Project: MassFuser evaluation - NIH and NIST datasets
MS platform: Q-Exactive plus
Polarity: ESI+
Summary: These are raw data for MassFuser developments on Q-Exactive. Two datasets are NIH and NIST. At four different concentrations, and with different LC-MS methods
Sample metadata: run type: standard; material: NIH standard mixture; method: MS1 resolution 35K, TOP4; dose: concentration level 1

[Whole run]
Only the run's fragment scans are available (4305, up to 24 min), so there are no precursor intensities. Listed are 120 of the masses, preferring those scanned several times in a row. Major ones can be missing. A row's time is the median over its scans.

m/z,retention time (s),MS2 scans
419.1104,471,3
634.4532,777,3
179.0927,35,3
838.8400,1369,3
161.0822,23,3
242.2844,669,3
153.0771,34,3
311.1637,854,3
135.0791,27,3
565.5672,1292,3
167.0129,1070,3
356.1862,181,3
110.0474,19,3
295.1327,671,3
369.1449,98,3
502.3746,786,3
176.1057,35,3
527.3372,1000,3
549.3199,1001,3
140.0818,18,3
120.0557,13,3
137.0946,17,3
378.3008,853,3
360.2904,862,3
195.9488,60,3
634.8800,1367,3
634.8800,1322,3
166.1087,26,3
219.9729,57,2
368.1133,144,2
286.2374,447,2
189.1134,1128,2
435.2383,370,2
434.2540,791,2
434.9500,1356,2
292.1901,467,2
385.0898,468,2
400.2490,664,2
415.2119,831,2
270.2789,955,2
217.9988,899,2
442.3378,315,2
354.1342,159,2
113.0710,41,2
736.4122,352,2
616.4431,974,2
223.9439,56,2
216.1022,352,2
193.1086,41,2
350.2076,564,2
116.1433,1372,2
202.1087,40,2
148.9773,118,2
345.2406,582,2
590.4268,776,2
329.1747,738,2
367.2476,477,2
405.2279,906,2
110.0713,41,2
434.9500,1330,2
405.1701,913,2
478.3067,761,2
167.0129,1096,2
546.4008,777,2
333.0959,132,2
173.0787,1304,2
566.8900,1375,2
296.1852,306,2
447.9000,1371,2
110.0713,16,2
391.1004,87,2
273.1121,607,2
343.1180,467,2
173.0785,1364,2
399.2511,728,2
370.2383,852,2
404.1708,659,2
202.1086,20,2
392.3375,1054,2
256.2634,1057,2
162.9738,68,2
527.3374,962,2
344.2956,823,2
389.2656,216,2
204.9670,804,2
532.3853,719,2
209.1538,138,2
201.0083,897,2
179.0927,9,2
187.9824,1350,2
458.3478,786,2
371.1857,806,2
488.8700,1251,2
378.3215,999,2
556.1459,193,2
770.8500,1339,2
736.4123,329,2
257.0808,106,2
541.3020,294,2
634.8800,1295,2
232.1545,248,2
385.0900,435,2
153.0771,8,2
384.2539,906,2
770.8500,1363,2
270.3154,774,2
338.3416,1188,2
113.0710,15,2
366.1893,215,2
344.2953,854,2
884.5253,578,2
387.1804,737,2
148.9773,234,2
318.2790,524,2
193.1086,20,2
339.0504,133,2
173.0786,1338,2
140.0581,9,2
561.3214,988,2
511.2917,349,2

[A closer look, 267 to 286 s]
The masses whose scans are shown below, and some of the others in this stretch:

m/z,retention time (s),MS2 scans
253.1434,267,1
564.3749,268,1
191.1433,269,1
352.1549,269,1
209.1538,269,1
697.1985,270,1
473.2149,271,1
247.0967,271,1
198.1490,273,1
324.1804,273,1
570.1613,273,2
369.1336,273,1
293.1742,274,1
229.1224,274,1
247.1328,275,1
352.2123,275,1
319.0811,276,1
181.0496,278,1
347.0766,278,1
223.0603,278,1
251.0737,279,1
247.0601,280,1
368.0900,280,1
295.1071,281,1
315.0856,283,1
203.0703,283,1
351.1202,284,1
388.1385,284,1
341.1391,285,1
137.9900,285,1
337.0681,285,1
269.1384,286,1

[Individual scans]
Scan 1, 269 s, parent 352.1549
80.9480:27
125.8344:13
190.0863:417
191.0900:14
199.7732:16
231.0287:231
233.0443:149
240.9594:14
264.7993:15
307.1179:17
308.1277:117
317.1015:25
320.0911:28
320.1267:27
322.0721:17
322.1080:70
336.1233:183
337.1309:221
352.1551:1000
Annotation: Ion formula C21H22NO4+; adduct and structure open. (p = 0.99).
Annotated peaks:
- m/z 352.1551 precursor
- m/z 337.1309 C20H19NO4+•
- m/z 336.1233 C20H18NO4+ loss of CH4
- m/z 322.1080 C19H16NO4+ loss of C2H6
- m/z 308.1277 C19H18NO3+ loss of C2H4O
- m/z 190.0863 C11H12NO2+

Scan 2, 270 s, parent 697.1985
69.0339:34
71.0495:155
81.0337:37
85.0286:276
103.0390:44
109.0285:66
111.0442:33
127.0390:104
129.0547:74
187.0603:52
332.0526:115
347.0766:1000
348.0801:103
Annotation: Ion formula C31H37O18+; adduct and structure open. (p = 1.00). Likely class: Flavonoids.
Annotated peaks:
- m/z 347.0766 C17H15O8+
- m/z 332.0526 C16H12O8+•
- m/z 187.0603 C8H11O5+
- m/z 129.0547 C6H9O3+
- m/z 127.0390 C6H7O3+
- m/z 109.0285 C6H5O2+
- m/z 103.0390 C4H7O3+
- m/z 85.0286 C4H5O2+
- m/z 71.0495 C4H7O+

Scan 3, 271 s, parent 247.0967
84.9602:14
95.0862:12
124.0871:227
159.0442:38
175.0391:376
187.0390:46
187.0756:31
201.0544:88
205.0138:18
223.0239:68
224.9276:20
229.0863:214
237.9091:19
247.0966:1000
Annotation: Ion C14H15O4+, likely [M+H]+ of C14H14O4; structure open. (p = 0.92). Likely class: Coumarins and derivatives.
Annotated peaks:
- m/z 247.0966 precursor
- m/z 229.0863 C14H13O3+ loss of H2O
- m/z 201.0544 C12H9O3+ loss of C2H6O
- m/z 187.0756 C12H11O2+ loss of C2H4O2
- m/z 187.0390 C11H7O3+ loss of C3H8O
- m/z 175.0391 C10H7O3+ loss of C4H8O
- m/z 159.0442 C10H7O2+ loss of C4H8O2

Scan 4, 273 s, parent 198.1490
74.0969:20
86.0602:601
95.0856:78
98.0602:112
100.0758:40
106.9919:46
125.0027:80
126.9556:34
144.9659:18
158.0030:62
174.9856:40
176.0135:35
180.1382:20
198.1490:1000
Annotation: Ion formula C11H20NO2+; adduct and structure open. (p = 0.99).
Annotated peaks:
- m/z 198.1490 precursor
- m/z 100.0758 C5H10NO+ loss of C6H10O
- m/z 98.0602 C5H8NO+
- m/z 95.0856 C7H11+
- m/z 86.0602 C4H8NO+

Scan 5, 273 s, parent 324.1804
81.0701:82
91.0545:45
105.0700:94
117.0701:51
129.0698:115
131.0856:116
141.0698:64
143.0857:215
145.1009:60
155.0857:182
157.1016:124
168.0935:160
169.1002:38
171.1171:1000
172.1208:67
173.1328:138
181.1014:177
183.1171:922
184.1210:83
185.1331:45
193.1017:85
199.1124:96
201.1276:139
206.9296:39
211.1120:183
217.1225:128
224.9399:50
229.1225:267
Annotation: Putatively Perymeniolide (C17H22O5, [M+NH4]+): C=C1C(=O)OC2C=C(COC(C)=O)CCC=C(CO)CCC12.
Annotated peaks:
- m/z 229.1225 C15H17O2+
- m/z 217.1225 C14H17O2+
- m/z 211.1120 C15H15O+
- m/z 201.1276 C14H17O+
- m/z 199.1124 C14H15O+
- m/z 193.1017 C15H13+
- m/z 185.1331 C14H17+
- m/z 183.1171 C14H15+
- m/z 181.1014 C14H13+
- m/z 173.1328 C13H17+
- m/z 171.1171 C13H15+
- m/z 168.0935 C13H12+•
- m/z 157.1016 C12H13+
- m/z 155.0857 C12H11+
- m/z 145.1009 C11H13+
- m/z 143.0857 C11H11+
- m/z 141.0698 C11H9+
- m/z 131.0856 C10H11+
- m/z 129.0698 C10H9+
- m/z 117.0701 C9H9+
- m/z 105.0700 C8H9+
- m/z 91.0545 C7H7+
- m/z 81.0701 C6H9+

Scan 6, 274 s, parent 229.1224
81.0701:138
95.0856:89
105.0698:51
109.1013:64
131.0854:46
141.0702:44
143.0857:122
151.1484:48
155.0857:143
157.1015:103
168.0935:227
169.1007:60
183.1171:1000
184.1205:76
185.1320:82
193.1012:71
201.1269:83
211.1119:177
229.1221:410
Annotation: Ion formula C15H17O2+; adduct and structure open. (p = 1.00).
Annotated peaks:
- m/z 229.1221 precursor
- m/z 211.1119 C15H15O+ loss of H2O
- m/z 201.1269 C14H17O+ loss of CO
- m/z 193.1012 C15H13+ loss of 2 H2O
- m/z 185.1320 C14H17+ loss of CO2
- m/z 183.1171 C14H15+ loss of CH2O2
- m/z 169.1007 C13H13+ loss of C2H4O2
- m/z 168.0935 C13H12+•
- m/z 157.1015 C12H13+ loss of C3H4O2
- m/z 155.0857 C12H11+ loss of C3H6O2
- m/z 143.0857 C11H11+ loss of C4H6O2
- m/z 141.0702 C11H9+ loss of C4H8O2
- m/z 131.0854 C10H11+ loss of C5H6O2
- m/z 109.1013 C8H13+
- m/z 105.0698 C8H9+
- m/z 95.0856 C7H11+
- m/z 81.0701 C6H9+

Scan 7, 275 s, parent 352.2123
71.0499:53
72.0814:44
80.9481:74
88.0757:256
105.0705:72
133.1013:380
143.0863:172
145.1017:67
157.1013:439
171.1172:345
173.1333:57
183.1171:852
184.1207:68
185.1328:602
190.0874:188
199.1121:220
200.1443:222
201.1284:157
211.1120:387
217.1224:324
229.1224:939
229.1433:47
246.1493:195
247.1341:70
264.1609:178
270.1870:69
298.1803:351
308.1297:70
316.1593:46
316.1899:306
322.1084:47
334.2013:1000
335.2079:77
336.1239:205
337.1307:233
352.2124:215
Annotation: Ion C19H30NO5+, likely [M+H]+ of C19H29NO5; structure open. (p = 0.81).
Annotated peaks:
- m/z 352.2124 precursor
- m/z 334.2013 C19H28NO4+ loss of H2O
- m/z 316.1899 C19H26NO3+ loss of 2 H2O
- m/z 298.1803 C19H24NO2+ loss of 3 H2O
- m/z 247.1341 C15H19O3+
- m/z 246.1493 C15H20NO2+
- m/z 229.1433 C12H21O4+
- m/z 217.1224 C14H17O2+
- m/z 201.1284 C14H17O+
- m/z 200.1443 C14H18N+
- m/z 190.0874 C11H12NO2+
- m/z 185.1328 C14H17+
- m/z 183.1171 C14H15+
- m/z 173.1333 C13H17+
- m/z 171.1172 C13H15+
- m/z 157.1013 C12H13+
- m/z 145.1017 C11H13+
- m/z 143.0863 C11H11+
- m/z 133.1013 C10H13+
- m/z 105.0705 C8H9+
- m/z 88.0757 C4H10NO+
- m/z 72.0814 C4H10N+
- m/z 71.0499 C4H7O+

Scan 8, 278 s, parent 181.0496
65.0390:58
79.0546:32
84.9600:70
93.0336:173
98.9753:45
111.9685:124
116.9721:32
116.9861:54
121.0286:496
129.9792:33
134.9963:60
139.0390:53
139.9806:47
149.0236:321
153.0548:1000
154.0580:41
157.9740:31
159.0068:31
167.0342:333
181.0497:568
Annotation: Ion formula C9H9O4+; adduct and structure open. (p = 0.99).
Annotated peaks:
- m/z 181.0497 precursor
- m/z 167.0342 C8H7O4+ loss of CH2
- m/z 153.0548 C8H9O3+ loss of CO
- m/z 149.0236 C8H5O3+ loss of CH4O
- m/z 139.0390 C7H7O3+ loss of C2H2O
- m/z 121.0286 C7H5O2+ loss of C2H4O2
- m/z 93.0336 C6H5O+ loss of C3H4O3
- m/z 65.0390 C5H5+

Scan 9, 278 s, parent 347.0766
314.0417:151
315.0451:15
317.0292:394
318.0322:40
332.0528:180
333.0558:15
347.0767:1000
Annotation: Ion formula C17H15O8+; adduct and structure open. (p = 1.00).
Annotated peaks:
- m/z 347.0767 precursor
- m/z 332.0528 C16H12O8+•
- m/z 317.0292 C15H9O8+ loss of C2H6
- m/z 314.0417 C16H10O7+•

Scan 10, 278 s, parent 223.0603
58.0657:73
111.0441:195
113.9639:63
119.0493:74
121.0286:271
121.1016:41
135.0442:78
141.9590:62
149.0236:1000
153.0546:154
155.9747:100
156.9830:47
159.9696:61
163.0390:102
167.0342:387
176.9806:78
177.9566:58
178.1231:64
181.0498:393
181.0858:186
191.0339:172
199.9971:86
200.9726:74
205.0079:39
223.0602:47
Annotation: Ion formula C11H11O5+; adduct and structure open. Possibly formed in the source. (p = 1.00).
Annotated peaks:
- m/z 223.0602 precursor
- m/z 191.0339 C10H7O4+ loss of CH4O
- m/z 181.0498 C9H9O4+ loss of C2H2O
- m/z 167.0342 C8H7O4+ loss of C3H4O
- m/z 163.0390 C9H7O3+ loss of C2H4O2
- m/z 153.0546 C8H9O3+ loss of C3H2O2
- m/z 149.0236 C8H5O3+ loss of C3H6O2
- m/z 135.0442 C8H7O2+ loss of C3H4O3
- m/z 121.0286 C7H5O2+
- m/z 119.0493 C8H7O+
- m/z 111.0441 C6H7O2+

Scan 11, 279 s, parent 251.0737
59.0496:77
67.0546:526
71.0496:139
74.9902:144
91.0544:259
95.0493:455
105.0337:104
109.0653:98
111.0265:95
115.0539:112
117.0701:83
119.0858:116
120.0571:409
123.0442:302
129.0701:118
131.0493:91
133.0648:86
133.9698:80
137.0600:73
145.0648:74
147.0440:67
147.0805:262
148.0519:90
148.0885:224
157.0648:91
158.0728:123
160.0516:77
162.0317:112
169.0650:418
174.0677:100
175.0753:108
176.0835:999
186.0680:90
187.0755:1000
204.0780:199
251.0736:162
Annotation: Tentative composition C13H15O3S+. (p = 0.70).
Annotated peaks:
- m/z 251.0736 precursor
- m/z 204.0780 C12H12O3+•
- m/z 187.0755 C12H11O2+ loss of CH4OS
- m/z 176.0835 C11H12O2+•
- m/z 175.0753 C11H11O2+ loss of C2H4OS
- m/z 169.0650 C12H9O+
- m/z 162.0317 C9H6O3+•
- m/z 158.0728 C11H10O+•
- m/z 157.0648 C11H9O+ loss of C2H6O2S
- m/z 148.0885 C10H12O+•
- m/z 147.0805 C10H11O+
- m/z 147.0440 C9H7O2+
- m/z 145.0648 C10H9O+
- m/z 137.0600 C8H9O2+
- m/z 133.0648 C9H9O+
- m/z 131.0493 C9H7O+
- m/z 129.0701 C10H9+
- m/z 123.0442 C7H7O2+
- m/z 120.0571 C8H8O+•
- m/z 119.0858 C9H11+
- m/z 117.0701 C9H9+
- m/z 115.0539 C9H7+
- m/z 111.0265 C6H7S+
- m/z 109.0653 C7H9O+
- m/z 105.0337 C7H5O+
- m/z 95.0493 C6H7O+
- m/z 91.0544 C7H7+
- m/z 74.9902 C2H3OS+
- m/z 71.0496 C4H7O+
- m/z 67.0546 C5H7+
- m/z 59.0496 C3H7O+

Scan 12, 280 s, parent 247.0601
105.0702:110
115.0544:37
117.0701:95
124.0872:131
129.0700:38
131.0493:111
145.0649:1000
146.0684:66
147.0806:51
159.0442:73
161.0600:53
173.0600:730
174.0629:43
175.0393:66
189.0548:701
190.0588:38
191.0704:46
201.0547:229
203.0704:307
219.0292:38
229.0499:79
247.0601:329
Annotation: Ion formula C13H11O5+; adduct and structure open. (p = 0.99).
Annotated peaks:
- m/z 247.0601 precursor
- m/z 229.0499 C13H9O4+ loss of H2O
- m/z 203.0704 C12H11O3+ loss of CO2
- m/z 201.0547 C12H9O3+ loss of CH2O2
- m/z 191.0704 C11H11O3+ loss of C2O2
- m/z 189.0548 C11H9O3+ loss of C2H2O2
- m/z 175.0393 C10H7O3+ loss of C3H4O2
- m/z 173.0600 C11H9O2+ loss of C2H2O3
- m/z 161.0600 C10H9O2+ loss of C3H2O3
- m/z 159.0442 C10H7O2+ loss of C3H4O3
- m/z 147.0806 C10H11O+ loss of C3O4
- m/z 145.0649 C10H9O+
- m/z 131.0493 C9H7O+
- m/z 117.0701 C9H9+

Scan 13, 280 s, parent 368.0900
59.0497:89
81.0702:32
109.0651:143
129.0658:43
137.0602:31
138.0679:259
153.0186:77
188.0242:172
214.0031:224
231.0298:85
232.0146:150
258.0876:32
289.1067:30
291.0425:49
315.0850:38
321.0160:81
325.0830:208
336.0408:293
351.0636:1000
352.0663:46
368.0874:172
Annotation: Tentative composition C17H19ClNO6+. (p = 0.76).
Annotated peaks:
- m/z 368.0874 precursor
- m/z 351.0636 C17H16ClO6+ loss of NH3
- m/z 336.0408 C16H13ClO6+•
- m/z 325.0830 C16H18ClO5+ loss of HNCO
- m/z 291.0425 C15H12ClO4+ loss of C2H7NO2
- m/z 231.0298 C12H7O5+
- m/z 214.0031 C9H7ClO4+•
- m/z 188.0242 C8H9ClO3+•
- m/z 153.0186 C7H5O4+
- m/z 109.0651 C7H9O+
- m/z 59.0497 C3H7O+

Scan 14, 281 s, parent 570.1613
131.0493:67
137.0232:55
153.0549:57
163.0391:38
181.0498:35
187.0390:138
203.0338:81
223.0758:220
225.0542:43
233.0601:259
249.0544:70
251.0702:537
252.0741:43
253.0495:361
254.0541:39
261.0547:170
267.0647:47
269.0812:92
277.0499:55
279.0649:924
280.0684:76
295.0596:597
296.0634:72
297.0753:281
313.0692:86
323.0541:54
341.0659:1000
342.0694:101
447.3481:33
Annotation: Ion C28H28NO12+, likely [M+NH4]+ of C28H24O12; structure open. (p = 0.98).
Annotated peaks:
- m/z 341.0659 C18H13O7+
- m/z 297.0753 C17H13O5+
- m/z 295.0596 C17H11O5+
- m/z 279.0649 C17H11O4+
- m/z 277.0499 C17H9O4+
- m/z 269.0812 C16H13O4+
- m/z 267.0647 C16H11O4+
- m/z 261.0547 C17H9O3+
- m/z 253.0495 C15H9O4+
- m/z 251.0702 C16H11O3+
- m/z 249.0544 C16H9O3+
- m/z 233.0601 C16H9O2+
- m/z 225.0542 C14H9O3+
- m/z 223.0758 C15H11O2+
- m/z 203.0338 C11H7O4+
- m/z 187.0390 C11H7O3+
- m/z 153.0549 C8H9O3+
- m/z 137.0232 C7H5O3+
- m/z 131.0493 C9H7O+

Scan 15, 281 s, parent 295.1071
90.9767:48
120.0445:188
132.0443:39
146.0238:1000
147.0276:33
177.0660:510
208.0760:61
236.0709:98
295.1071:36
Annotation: [M+H]+, C17H14N2O3, CN1C(=O)c2ccccc2NC(=O)C12OC2c1ccccc1, cyclopenin [level 2].
Annotated peaks:
- m/z 295.1071 precursor
- m/z 236.0709 C15H10NO2+ loss of C2H5NO
- m/z 208.0760 C14H10NO+ loss of C3H5NO2
- m/z 177.0660 C9H9N2O2+
- m/z 132.0443 C8H6NO+
- m/z 120.0445 C7H6NO+

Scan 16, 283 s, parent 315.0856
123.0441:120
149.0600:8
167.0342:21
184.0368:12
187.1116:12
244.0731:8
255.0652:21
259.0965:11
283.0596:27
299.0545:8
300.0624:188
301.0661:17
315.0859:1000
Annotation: Ion formula C17H15O6+; adduct and structure open. (p = 0.99).
Annotated peaks:
- m/z 315.0859 precursor
- m/z 300.0624 C16H12O6+•
- m/z 299.0545 C16H11O6+ loss of CH4
- m/z 283.0596 C16H11O5+ loss of CH4O
- m/z 259.0965 C15H15O4+ loss of C2O2
- m/z 255.0652 C15H11O4+ loss of C2H4O2
- m/z 167.0342 C8H7O4+
- m/z 149.0600 C9H9O2+
- m/z 123.0441 C7H7O2+

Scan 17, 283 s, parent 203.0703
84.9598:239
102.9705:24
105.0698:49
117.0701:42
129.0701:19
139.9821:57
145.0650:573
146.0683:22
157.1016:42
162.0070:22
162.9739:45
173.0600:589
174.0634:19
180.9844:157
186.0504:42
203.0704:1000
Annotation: Ion formula C12H11O3+; adduct and structure open. (p = 0.97).
Annotated peaks:
- m/z 203.0704 precursor
- m/z 173.0600 C11H9O2+ loss of CH2O
- m/z 145.0650 C10H9O+ loss of C2H2O2
- m/z 117.0701 C9H9+ loss of C3H2O3
- m/z 105.0698 C8H9+ loss of C4H2O3

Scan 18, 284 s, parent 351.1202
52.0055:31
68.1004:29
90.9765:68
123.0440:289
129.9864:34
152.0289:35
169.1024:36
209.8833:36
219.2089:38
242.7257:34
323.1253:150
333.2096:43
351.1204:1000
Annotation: Ion formula C19H20NaO5+; adduct and structure open. Another ion of the same compound would help confirm this. (p = 0.95).
Annotated peaks:
- m/z 351.1204 precursor
- m/z 323.1253 C18H20NaO4+ loss of CO
- m/z 123.0440 C7H7O2+

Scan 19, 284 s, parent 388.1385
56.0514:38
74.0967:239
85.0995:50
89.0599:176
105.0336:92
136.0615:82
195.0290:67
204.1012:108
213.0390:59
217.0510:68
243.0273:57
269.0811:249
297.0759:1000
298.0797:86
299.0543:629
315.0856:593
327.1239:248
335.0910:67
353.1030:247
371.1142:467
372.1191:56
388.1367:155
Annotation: Tentative composition C20H22NO7+. (p = 0.56).
Annotated peaks:
- m/z 388.1367 precursor
- m/z 371.1142 C20H19O7+ loss of NH3
- m/z 353.1030 C20H17O6+ loss of H2O + NH3
- m/z 335.0910 C20H15O5+ loss of 2 H2O + NH3
- m/z 327.1239 C19H19O5+ loss of CH3NO2
- m/z 315.0856 C17H15O6+ loss of C3H7NO
- m/z 299.0543 C16H11O6+ loss of C4H11NO
- m/z 297.0759 C17H13O5+ loss of C3H9NO2
- m/z 269.0811 C16H13O4+
- m/z 213.0390 C9H9O6+
- m/z 204.1012 C12H14NO2+
- m/z 195.0290 C9H7O5+
- m/z 136.0615 C4H10NO4+
- m/z 105.0336 C7H5O+
- m/z 89.0599 C4H9O2+
- m/z 74.0967 C4H12N+

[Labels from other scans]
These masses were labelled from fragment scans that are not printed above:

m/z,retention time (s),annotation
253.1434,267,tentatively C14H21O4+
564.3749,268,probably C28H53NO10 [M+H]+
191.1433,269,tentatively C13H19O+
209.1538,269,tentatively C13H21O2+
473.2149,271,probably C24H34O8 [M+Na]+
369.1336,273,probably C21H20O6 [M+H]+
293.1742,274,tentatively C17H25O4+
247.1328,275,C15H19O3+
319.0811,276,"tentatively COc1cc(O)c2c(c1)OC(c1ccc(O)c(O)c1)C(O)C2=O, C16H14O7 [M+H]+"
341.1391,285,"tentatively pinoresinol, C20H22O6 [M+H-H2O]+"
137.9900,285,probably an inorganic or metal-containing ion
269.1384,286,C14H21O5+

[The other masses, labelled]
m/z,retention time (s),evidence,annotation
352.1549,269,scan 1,C21H22NO4+
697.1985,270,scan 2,C31H37O18+
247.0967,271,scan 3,probably C14H14O4 [M+H]+
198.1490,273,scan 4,C11H20NO2+
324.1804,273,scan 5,"putatively Perymeniolide, C17H22O5 [M+NH4]+"
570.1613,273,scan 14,probably C28H24O12 [M+NH4]+
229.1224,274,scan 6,C15H17O2+
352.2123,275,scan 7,probably C19H29NO5 [M+H]+
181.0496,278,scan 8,C9H9O4+
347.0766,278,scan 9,C17H15O8+
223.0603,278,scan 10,C11H11O5+
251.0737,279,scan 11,tentatively C13H15O3S+
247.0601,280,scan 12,C13H11O5+
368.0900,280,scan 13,tentatively C17H19ClNO6+
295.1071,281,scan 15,"putatively cyclopenin, C17H14N2O3 [M+H]+"
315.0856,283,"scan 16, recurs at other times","C17H15O6+ (perhaps background, or a peak's tail)"
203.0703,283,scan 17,C12H11O3+
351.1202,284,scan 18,probably C19H20NaO5+
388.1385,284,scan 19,tentatively C20H22NO7+
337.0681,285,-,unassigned